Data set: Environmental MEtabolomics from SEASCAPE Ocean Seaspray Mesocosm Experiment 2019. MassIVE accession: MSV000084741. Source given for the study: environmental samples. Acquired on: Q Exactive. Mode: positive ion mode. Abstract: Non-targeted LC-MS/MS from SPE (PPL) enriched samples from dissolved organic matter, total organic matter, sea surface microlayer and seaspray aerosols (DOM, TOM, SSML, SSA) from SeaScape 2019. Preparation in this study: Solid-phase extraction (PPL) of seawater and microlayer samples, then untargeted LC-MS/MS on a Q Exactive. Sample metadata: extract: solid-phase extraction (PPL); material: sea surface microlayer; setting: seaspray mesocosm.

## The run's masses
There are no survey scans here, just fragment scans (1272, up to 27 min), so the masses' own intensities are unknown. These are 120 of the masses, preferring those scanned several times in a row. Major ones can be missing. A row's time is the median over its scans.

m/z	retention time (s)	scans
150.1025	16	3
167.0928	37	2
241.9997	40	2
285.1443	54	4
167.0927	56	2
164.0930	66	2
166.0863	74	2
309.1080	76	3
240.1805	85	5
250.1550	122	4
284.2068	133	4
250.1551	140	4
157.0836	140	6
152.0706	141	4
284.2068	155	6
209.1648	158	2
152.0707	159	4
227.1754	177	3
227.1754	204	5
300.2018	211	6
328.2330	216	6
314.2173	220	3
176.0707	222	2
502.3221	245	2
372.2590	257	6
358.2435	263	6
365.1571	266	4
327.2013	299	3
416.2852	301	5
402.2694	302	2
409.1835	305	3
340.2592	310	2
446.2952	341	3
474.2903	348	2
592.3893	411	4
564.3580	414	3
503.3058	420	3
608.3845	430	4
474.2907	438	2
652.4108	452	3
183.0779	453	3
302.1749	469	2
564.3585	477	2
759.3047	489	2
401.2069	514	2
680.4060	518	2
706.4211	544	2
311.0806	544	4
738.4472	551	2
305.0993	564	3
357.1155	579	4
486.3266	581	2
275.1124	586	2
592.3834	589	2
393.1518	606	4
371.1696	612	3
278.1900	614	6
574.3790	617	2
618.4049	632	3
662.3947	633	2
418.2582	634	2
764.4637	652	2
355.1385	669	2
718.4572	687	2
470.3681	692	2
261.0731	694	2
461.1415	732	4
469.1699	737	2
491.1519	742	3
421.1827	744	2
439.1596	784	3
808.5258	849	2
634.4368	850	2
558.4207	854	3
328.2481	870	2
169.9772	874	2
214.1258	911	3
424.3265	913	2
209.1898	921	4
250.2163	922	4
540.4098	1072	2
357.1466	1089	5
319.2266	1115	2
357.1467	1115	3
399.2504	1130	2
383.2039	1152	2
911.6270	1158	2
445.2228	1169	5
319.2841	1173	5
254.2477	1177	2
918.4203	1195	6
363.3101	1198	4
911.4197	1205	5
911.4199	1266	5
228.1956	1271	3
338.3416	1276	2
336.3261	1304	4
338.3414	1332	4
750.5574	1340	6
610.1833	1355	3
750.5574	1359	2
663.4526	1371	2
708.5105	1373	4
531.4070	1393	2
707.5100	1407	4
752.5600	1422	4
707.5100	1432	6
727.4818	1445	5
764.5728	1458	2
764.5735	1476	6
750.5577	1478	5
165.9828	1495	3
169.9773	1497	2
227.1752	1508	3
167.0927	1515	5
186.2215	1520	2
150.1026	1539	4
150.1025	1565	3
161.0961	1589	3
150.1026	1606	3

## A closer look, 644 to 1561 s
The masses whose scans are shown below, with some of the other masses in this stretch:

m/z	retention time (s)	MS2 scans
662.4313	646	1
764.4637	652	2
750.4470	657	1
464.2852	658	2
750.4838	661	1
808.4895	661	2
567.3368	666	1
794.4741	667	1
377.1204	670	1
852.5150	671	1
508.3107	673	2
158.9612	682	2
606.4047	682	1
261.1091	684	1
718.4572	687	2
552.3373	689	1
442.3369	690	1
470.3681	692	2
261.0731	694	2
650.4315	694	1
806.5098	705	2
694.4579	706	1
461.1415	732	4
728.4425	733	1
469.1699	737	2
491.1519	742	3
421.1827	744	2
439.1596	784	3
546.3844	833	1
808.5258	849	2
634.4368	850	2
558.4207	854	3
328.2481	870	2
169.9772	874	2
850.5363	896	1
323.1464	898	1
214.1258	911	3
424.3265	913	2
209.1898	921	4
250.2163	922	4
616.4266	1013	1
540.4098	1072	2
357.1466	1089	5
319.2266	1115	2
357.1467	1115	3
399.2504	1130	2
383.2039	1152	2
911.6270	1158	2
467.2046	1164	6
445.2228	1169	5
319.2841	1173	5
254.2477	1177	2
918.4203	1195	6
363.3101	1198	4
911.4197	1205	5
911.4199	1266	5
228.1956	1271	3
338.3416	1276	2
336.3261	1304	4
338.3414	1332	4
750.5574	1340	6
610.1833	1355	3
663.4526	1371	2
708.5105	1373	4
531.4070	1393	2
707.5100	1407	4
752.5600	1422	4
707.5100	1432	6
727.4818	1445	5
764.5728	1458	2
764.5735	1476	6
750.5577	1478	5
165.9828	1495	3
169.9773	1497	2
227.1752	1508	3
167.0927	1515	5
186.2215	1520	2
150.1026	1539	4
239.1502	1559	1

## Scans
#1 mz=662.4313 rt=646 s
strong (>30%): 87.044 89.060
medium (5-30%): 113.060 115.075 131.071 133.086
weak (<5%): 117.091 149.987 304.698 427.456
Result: Ion C30H64NO14+, likely [M+NH4]+ of C30H60O14; structure open.
Fragment ions:
- 133.086 = C6H13O3+
- 131.071 = C6H11O3+
- 115.075 = C6H11O2+
- 113.060 = C6H9O2+
- 89.060 = C4H9O2+
- 87.044 = C4H7O2+

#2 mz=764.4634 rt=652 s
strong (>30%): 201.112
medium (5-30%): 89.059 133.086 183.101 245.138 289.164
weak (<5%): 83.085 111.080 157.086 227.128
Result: Ion C34H70NO17+, likely [M+NH4]+ of C34H66O17; structure open.
Fragment ions:
- 289.164 = C14H25O6+
- 245.138 = C12H21O5+
- 227.128 = C12H19O4+
- 201.112 = C10H17O4+
- 183.101 = C10H15O3+
- 133.086 = C6H13O3+
- 89.059 = C4H9O2+
- 83.085 = C6H11+
Candidates for C34H66O17 [M+NH4]+, with the chance of each:
- O=C(O)CCCCCCC(=O)OCCOCCOCCOCCOCCOCCOCCOCCOCCOCCOCCOCCOCCO (in silico) (0.15)
- something else (0.85)

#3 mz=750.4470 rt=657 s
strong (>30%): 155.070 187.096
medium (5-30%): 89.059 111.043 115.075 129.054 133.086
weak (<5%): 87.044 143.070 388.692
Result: Ion C33H68NO17+, likely [M+NH4]+ of C33H64O17; structure open.
Fragment ions:
- 187.096 = C9H15O4+
- 155.070 = C8H11O3+
- 143.070 = C7H11O3+
- 133.086 = C6H13O3+
- 129.054 = C6H9O3+
- 115.075 = C6H11O2+
- 111.043 = C6H7O2+
- 89.059 = C4H9O2+
- 87.044 = C4H7O2+
Candidates for C33H64O17 [M+NH4]+, with the chance of each:
- COC(=O)CCCCC(=O)OCCOCCOCCOCCOCCOCCOCCOCCOCCOCCOCCOCCOCCO (in silico) (0.15)
- COCCOCCOCCOCCOCCOCCOCCOCCOCCOCCOCCOCCOCCOC(=O)CCCCC(=O)O (in silico) (0.04)
- something else (0.81)

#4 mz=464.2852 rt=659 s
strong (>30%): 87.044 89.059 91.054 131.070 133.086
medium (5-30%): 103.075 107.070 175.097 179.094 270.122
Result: Ion C22H42NO9+, likely [M+NH4]+ of C22H38O9; structure open.
Fragment ions:
- 175.097 = C8H15O4+
- 133.086 = C6H13O3+
- 131.070 = C6H11O3+
- 107.070 = C4H11O3+
- 103.075 = C5H11O2+
- 91.054 = C7H7+
- 89.059 = C4H9O2+
- 87.044 = C4H7O2+
Candidates for C22H38O9 [M+NH4]+, with the chance of each:
- OCCOCCOCCOCCOCCOCCOCCOCCOc1ccccc1 (0.14)
- OCCOCCOCCOCCOCCOCCOCCOCC(O)c1ccccc1 (0.06)
- something else (0.80)

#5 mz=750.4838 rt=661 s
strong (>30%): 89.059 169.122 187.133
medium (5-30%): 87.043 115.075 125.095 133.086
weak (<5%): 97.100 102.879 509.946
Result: Ion formula probably C34H72NO16+.
Fragment ions:
- 187.133 = C10H19O3+
- 169.122 = C10H17O2+
- 133.086 = C6H13O3+
- 125.095 = C8H13O+
- 115.075 = C6H11O2+
- 89.059 = C4H9O2+
- 87.043 = C4H7O2+
Candidates for C34H68O16 [M+NH4]+, with the chance of each:
- O=C(CCCCCCCO)OCCOCCOCCOCCOCCOCCOCCOCCOCCOCCOCCOCCOCCO (in silico) (0.15)
- something else (0.85)

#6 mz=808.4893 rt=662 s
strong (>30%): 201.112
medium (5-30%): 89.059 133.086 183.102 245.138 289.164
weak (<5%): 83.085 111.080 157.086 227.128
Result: Ion C36H74NO18+, likely [M+NH4]+ of C36H70O18; structure open.
Fragment ions:
- 289.164 = C14H25O6+
- 245.138 = C12H21O5+
- 227.128 = C12H19O4+
- 201.112 = C10H17O4+
- 183.102 = C10H15O3+
- 133.086 = C6H13O3+
- 89.059 = C4H9O2+
Candidates for C36H70O18 [M+NH4]+, with the chance of each:
- O=C(O)CCCCCCC(=O)OCCOCCOCCOCCOCCOCCOCCOCCOCCOCCOCCOCCOCCOCCO (in silico) (0.15)
- O=C(CCCCCCC(=O)OCCOCCOCCOCCOCCOCCOCCO)OCCOCCOCCOCCOCCOCCOCCO (in silico) (0.05)
- something else (0.80)

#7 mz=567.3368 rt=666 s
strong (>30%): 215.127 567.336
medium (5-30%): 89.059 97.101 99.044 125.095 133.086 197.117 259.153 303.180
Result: Ion C27H51O12+, likely [M+H]+ of C27H50O12; structure open.
Fragment ions:
- 567.336 = C27H51O12+ (precursor)
- 303.180 = C15H27O6+
- 259.153 = C13H23O5+
- 215.127 = C11H19O4+
- 197.117 = C11H17O3+
- 133.086 = C6H13O3+
- 125.095 = C8H13O+
- 99.044 = C5H7O2+
- 97.101 = C7H13+
- 89.059 = C4H9O2+

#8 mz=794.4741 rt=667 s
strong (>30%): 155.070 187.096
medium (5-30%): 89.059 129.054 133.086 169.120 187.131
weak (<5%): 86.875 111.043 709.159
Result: Fragments with one fitting formula: 155.070 C8H11O3+, 133.086 C6H13O3+, 129.054 C6H9O3+, 89.059 C4H9O2+. Possible markers: 89.059 (polyethylene glycol unit). No confident formula. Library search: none.

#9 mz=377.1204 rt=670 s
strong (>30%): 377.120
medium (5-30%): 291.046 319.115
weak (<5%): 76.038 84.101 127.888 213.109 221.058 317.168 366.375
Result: Ion formula probably C17H22NaO8+.
Fragment ions:
- 377.120 = C17H22NaO8+ (precursor)
- 319.115 = C15H20NaO6+
- 291.046 = C12H12NaO7+
- 213.109 = C9H18NaO4+

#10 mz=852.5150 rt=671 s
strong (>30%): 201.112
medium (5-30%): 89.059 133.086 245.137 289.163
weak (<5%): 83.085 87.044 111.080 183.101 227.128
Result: Ion formula probably C38H78NO19+.
Fragment ions:
- 289.163 = C14H25O6+
- 245.137 = C12H21O5+
- 201.112 = C10H17O4+
- 183.101 = C10H15O3+
- 133.086 = C6H13O3+
- 89.059 = C4H9O2+
- 87.044 = C4H7O2+
Candidates for C38H74O19 [M+NH4]+, with the chance of each:
- O=C(O)CCCCCCC(=O)OCCOCCOCCOCCOCCOCCOCCOCCOCCOCCOCCOCCOCCOCCOCCO (in silico) (0.16)
- something else (0.84)

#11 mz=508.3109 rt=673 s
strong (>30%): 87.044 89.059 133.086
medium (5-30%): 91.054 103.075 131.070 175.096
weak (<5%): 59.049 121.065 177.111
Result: Ion formula probably C24H46NO10+.
Fragment ions:
- 177.111 = C8H17O4+
- 175.096 = C8H15O4+
- 133.086 = C6H13O3+
- 131.070 = C6H11O3+
- 121.065 = C8H9O+
- 103.075 = C5H11O2+
- 91.054 = C7H7+
- 89.059 = C4H9O2+
- 87.044 = C4H7O2+
- 59.049 = C3H7O+
Candidates for C24H42O10 [M+NH4]+, with the chance of each:
- OCCOCCOCCOCCOCCOCCOCCOCCOCCOc1ccccc1 (0.15)
- something else (0.85)

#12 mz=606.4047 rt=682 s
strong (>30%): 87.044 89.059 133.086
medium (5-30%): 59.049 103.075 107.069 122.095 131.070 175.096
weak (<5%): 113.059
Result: Ion formula probably C27H60NO13+. This spectrum alone may not be enough to confirm it.
Fragment ions:
- 175.096 = C8H15O4+
- 133.086 = C6H13O3+
- 131.070 = C6H11O3+
- 113.059 = C6H9O2+
- 107.069 = C4H11O3+
- 103.075 = C5H11O2+
- 89.059 = C4H9O2+
- 87.044 = C4H7O2+
- 59.049 = C3H7O+

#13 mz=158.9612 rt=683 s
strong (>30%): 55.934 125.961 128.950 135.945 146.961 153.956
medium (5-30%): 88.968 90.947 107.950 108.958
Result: Likely inorganic or metal-containing ion.

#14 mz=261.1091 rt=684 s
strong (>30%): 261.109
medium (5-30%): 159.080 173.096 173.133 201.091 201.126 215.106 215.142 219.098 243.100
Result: Ion formula probably C13H18NaO4+. This scan alone may not settle the call.

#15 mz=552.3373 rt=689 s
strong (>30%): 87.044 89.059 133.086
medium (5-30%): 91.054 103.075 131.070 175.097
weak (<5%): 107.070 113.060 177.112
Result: Ion C26H50NO11+, likely [M+NH4]+ of C26H46O11; structure open.
Fragment ions:
- 175.097 = C8H15O4+
- 133.086 = C6H13O3+
- 131.070 = C6H11O3+
- 113.060 = C6H9O2+
- 103.075 = C5H11O2+
- 91.054 = C7H7+
- 89.059 = C4H9O2+
- 87.044 = C4H7O2+
Candidates for C26H46O11 [M+NH4]+, with the chance of each:
- OCCOCCOCCOCCOCCOCCOCCOCCOCCOCCOc1ccccc1 (0.16)
- OCCOCCOCCOCCOCCOCCOCCOCCOCCOCC(O)c1ccccc1 (0.05)
- OCCOCCOCCOCCOCCOCCOCCOCCOCCOCOCc1ccccc1 (in silico) (0.04)
- something else (0.75)

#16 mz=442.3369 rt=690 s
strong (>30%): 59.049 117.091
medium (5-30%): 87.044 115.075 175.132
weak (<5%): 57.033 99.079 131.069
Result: [M+NH4]+ of C21H44O8, probably PPG (7), CC(O)COC(C)COC(C)COC(C)COC(C)COC(C)COC(C)CO. Likely class: Organooxygen compounds.
Fragment ions:
- 175.132 = C9H19O3+
- 117.091 = C6H13O2+
- 115.075 = C6H11O2+
- 87.044 = C4H7O2+
- 59.049 = C3H7O+
- 57.033 = C3H5O+
Candidates for C21H44O8 [M+NH4]+, with the chance of each:
- PPG (7), CC(O)COC(C)COC(C)COC(C)COC(C)COC(C)COC(C)CO (0.84)
- CC(O)COCC(C)OCC(C)OCC(C)OCC(C)OCC(C)OCC(C)O (0.03)
- something else (0.13)

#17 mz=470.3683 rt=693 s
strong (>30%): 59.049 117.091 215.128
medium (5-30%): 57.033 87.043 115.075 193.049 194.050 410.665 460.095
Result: Ion C23H52NO8+, likely [M+NH4]+ of C23H48O8; structure open. Likely class: Organooxygen compounds. This scan alone may not settle the call.
Fragment ions:
- 215.128 = C11H19O4+
- 117.091 = C6H13O2+
- 115.075 = C6H11O2+
- 87.043 = C4H7O2+
- 59.049 = C3H7O+
- 57.033 = C3H5O+
Candidates for C23H48O8 [M+NH4]+, with the chance of each:
- CCOC(C)COC(C)COC(C)COC(C)COC(C)COC(C)COC(C)CO (0.19)
- CCOCC(C)OCC(C)OCC(C)OCC(C)OCC(C)OCC(C)OCC(C)O (0.12)
- something else (0.69)

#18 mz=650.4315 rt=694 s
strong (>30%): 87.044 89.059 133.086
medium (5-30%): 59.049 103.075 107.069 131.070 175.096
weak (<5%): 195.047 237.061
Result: Ion C29H64NO14+, likely [M+NH4]+ of C29H60O14; structure open. Likely class: Organooxygen compounds.
Fragment ions:
- 175.096 = C8H15O4+
- 133.086 = C6H13O3+
- 131.070 = C6H11O3+
- 107.069 = C4H11O3+
- 103.075 = C5H11O2+
- 89.059 = C4H9O2+
- 87.044 = C4H7O2+
- 59.049 = C3H7O+

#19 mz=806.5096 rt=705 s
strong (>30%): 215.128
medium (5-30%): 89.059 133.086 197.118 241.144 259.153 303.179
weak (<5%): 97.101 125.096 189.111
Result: Ion formula probably C37H76NO17+.
Fragment ions:
- 303.179 = C15H27O6+
- 259.153 = C13H23O5+
- 241.144 = C13H21O4+
- 215.128 = C11H19O4+
- 133.086 = C6H13O3+
- 125.096 = C8H13O+
- 89.059 = C4H9O2+

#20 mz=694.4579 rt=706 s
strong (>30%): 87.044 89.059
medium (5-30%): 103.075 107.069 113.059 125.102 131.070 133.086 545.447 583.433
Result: Fragments with one fitting formula: 133.086 C6H13O3+, 131.070 C6H11O3+, 113.059 C6H9O2+, 103.075 C5H11O2+, 89.059 C4H9O2+, 87.044 C4H7O2+. Possible markers: 133.086 (polyethylene glycol unit), 89.059 (polyethylene glycol unit). No confident formula. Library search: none.

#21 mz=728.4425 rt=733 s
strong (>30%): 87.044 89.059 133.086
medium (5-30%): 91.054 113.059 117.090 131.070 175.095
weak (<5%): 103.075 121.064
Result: Fragments with one fitting formula: 133.086 C6H13O3+, 131.070 C6H11O3+, 113.059 C6H9O2+, 91.054 C7H7+, 89.059 C4H9O2+, 87.044 C4H7O2+. Possible markers: 133.086 (polyethylene glycol unit), 91.054 (benzyl or tropylium), 89.059 (polyethylene glycol unit). No confident formula. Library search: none.

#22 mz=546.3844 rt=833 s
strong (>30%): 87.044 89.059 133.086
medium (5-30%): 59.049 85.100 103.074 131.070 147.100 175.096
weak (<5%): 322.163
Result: Ion C25H56NO11+, likely [M+NH4]+ of C25H52O11; structure open. Likely class: Organooxygen compounds.
Fragment ions:
- 175.096 = C8H15O4+
- 147.100 = C7H15O3+
- 133.086 = C6H13O3+
- 131.070 = C6H11O3+
- 103.074 = C5H11O2+
- 89.059 = C4H9O2+
- 87.044 = C4H7O2+
- 85.100 = C6H13+
- 59.049 = C3H7O+
Candidates for C25H52O11 [M+NH4]+, with the chance of each:
- CC(CO)OCC(C)OCC(C)OCC(C)OCC(C)OCCOCCOCCOCCOCCO (in silico) (0.11)
- CC(O)COC(C)COC(C)COC(C)COC(C)COCCOCCOCCOCCOCCO (in silico) (0.05)
- something else (0.84)

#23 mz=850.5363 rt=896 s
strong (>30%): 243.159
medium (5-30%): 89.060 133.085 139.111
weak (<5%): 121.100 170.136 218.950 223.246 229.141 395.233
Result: Fragments with one fitting formula: 139.111 C9H15O+, 89.060 C4H9O2+. No confident formula. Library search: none.

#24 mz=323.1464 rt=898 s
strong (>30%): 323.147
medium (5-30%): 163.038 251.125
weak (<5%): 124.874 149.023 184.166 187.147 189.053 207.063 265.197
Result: Ion formula probably C15H24NaO6+.
Fragment ions:
- 323.147 = C15H24NaO6+ (precursor)
- 251.125 = C12H20NaO4+
- 207.063 = C9H12NaO4+
- 187.147 = C14H19+
- 163.038 = C9H7O3+
- 149.023 = C8H5O3+

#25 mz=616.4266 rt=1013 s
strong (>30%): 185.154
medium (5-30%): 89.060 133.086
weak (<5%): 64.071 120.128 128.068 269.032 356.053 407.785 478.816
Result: Fragments with one fitting formula: 133.086 C6H13O3+, 89.060 C4H9O2+. Possible markers: 133.086 (polyethylene glycol unit), 89.060 (polyethylene glycol unit). Candidate ion formulas, none certain: C29H62NO12+ 0.30. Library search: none.

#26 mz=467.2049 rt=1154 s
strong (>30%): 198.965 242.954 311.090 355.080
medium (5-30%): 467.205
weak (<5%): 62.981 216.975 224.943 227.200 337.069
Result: Candidate ion formulas, none certain: C21H32N4O6P+ 0.11. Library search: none.

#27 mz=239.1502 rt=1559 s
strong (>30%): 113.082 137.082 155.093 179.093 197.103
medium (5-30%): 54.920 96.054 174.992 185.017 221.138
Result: Ion C11H19N4O2+, likely [M+H]+ of C11H18N4O2; structure open. Likely class: Organonitrogen compounds.
Fragment ions:
- 197.103 = C8H13N4O2+
- 179.093 = C8H11N4O+
- 155.093 = C6H11N4O+
- 137.082 = C6H9N4+
- 113.082 = C4H9N4+

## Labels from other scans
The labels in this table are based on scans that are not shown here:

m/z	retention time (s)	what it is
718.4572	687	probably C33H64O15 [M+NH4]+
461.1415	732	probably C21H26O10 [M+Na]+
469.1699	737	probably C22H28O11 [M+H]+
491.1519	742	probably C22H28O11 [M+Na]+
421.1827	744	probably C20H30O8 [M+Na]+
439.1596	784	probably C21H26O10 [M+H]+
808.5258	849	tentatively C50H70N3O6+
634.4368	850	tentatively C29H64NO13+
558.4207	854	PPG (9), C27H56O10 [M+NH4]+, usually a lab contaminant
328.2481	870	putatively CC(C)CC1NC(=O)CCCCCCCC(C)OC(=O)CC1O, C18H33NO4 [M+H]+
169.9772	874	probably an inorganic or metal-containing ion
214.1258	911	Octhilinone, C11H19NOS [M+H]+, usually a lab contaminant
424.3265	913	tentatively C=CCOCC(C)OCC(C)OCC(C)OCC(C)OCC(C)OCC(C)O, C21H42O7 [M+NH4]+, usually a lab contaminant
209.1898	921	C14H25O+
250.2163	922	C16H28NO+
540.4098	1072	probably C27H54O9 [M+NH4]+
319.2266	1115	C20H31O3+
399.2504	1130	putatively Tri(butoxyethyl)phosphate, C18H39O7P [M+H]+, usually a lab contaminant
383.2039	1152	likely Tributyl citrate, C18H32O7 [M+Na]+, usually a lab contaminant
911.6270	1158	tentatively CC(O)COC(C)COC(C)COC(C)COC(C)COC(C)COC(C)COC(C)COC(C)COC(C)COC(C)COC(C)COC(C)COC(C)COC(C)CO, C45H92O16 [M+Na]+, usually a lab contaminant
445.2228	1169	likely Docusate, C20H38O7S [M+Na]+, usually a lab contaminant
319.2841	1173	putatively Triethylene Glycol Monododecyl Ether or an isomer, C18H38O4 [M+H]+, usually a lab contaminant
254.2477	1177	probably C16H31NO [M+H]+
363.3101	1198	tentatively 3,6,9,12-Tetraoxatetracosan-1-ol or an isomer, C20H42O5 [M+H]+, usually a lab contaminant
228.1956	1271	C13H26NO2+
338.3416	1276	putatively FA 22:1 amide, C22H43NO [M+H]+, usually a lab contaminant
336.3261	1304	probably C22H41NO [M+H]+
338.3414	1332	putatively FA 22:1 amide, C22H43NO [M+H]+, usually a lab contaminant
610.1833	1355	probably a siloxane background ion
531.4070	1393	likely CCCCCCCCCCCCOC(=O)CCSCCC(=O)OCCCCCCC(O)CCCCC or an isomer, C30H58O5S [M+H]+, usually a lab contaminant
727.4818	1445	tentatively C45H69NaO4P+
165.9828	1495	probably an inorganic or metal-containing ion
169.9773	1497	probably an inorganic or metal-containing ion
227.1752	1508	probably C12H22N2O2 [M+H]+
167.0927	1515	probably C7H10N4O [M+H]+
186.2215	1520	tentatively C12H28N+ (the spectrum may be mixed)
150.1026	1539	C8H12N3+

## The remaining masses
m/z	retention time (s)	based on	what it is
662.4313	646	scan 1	probably C30H60O14 [M+NH4]+, in a PEG-type series, so probably a contaminant
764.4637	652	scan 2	probably C34H66O17 [M+NH4]+, in a PEG-type series, so probably a contaminant
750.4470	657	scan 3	probably C33H64O17 [M+NH4]+
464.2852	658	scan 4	probably C22H38O9 [M+NH4]+, in a PEG-type series, so probably a contaminant
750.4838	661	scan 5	tentatively C34H72NO16+
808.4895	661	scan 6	probably C36H70O18 [M+NH4]+, in a PEG-type series, so probably a contaminant
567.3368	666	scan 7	probably C27H50O12 [M+H]+
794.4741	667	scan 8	unlabelled
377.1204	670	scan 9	tentatively C17H22NaO8+
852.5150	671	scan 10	tentatively C38H78NO19+, in a PEG-type series, so probably a contaminant
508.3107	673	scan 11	tentatively C24H46NO10+, in a PEG-type series, so probably a contaminant
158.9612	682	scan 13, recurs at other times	probably an inorganic or metal-containing ion (perhaps background, or a peak's tail)
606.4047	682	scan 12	tentatively C27H60NO13+
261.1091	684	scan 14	tentatively C13H18NaO4+
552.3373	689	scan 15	probably C26H46O11 [M+NH4]+, in a PEG-type series, so probably a contaminant
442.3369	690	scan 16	likely PPG (7), C21H44O8 [M+NH4]+, usually a lab contaminant
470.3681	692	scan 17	probably C23H48O8 [M+NH4]+
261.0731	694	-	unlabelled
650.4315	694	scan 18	probably C29H60O14 [M+NH4]+
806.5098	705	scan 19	tentatively C37H76NO17+
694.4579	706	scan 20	unlabelled
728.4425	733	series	probably a PEG-type polymer or detergent, one of a series with steps of C2H4O
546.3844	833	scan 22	probably C25H52O11 [M+NH4]+
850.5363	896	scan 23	unlabelled
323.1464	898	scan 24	tentatively C15H24NaO6+
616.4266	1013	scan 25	unlabelled
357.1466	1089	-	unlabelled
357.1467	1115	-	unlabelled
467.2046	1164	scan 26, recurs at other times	unlabelled (perhaps background, or a peak's tail)
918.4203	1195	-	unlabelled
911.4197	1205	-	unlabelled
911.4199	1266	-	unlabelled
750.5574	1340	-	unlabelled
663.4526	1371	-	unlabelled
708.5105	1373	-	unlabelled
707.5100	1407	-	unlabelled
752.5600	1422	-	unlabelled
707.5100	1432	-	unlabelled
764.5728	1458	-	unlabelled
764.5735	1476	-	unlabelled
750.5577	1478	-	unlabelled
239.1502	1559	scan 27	probably C11H18N4O2 [M+H]+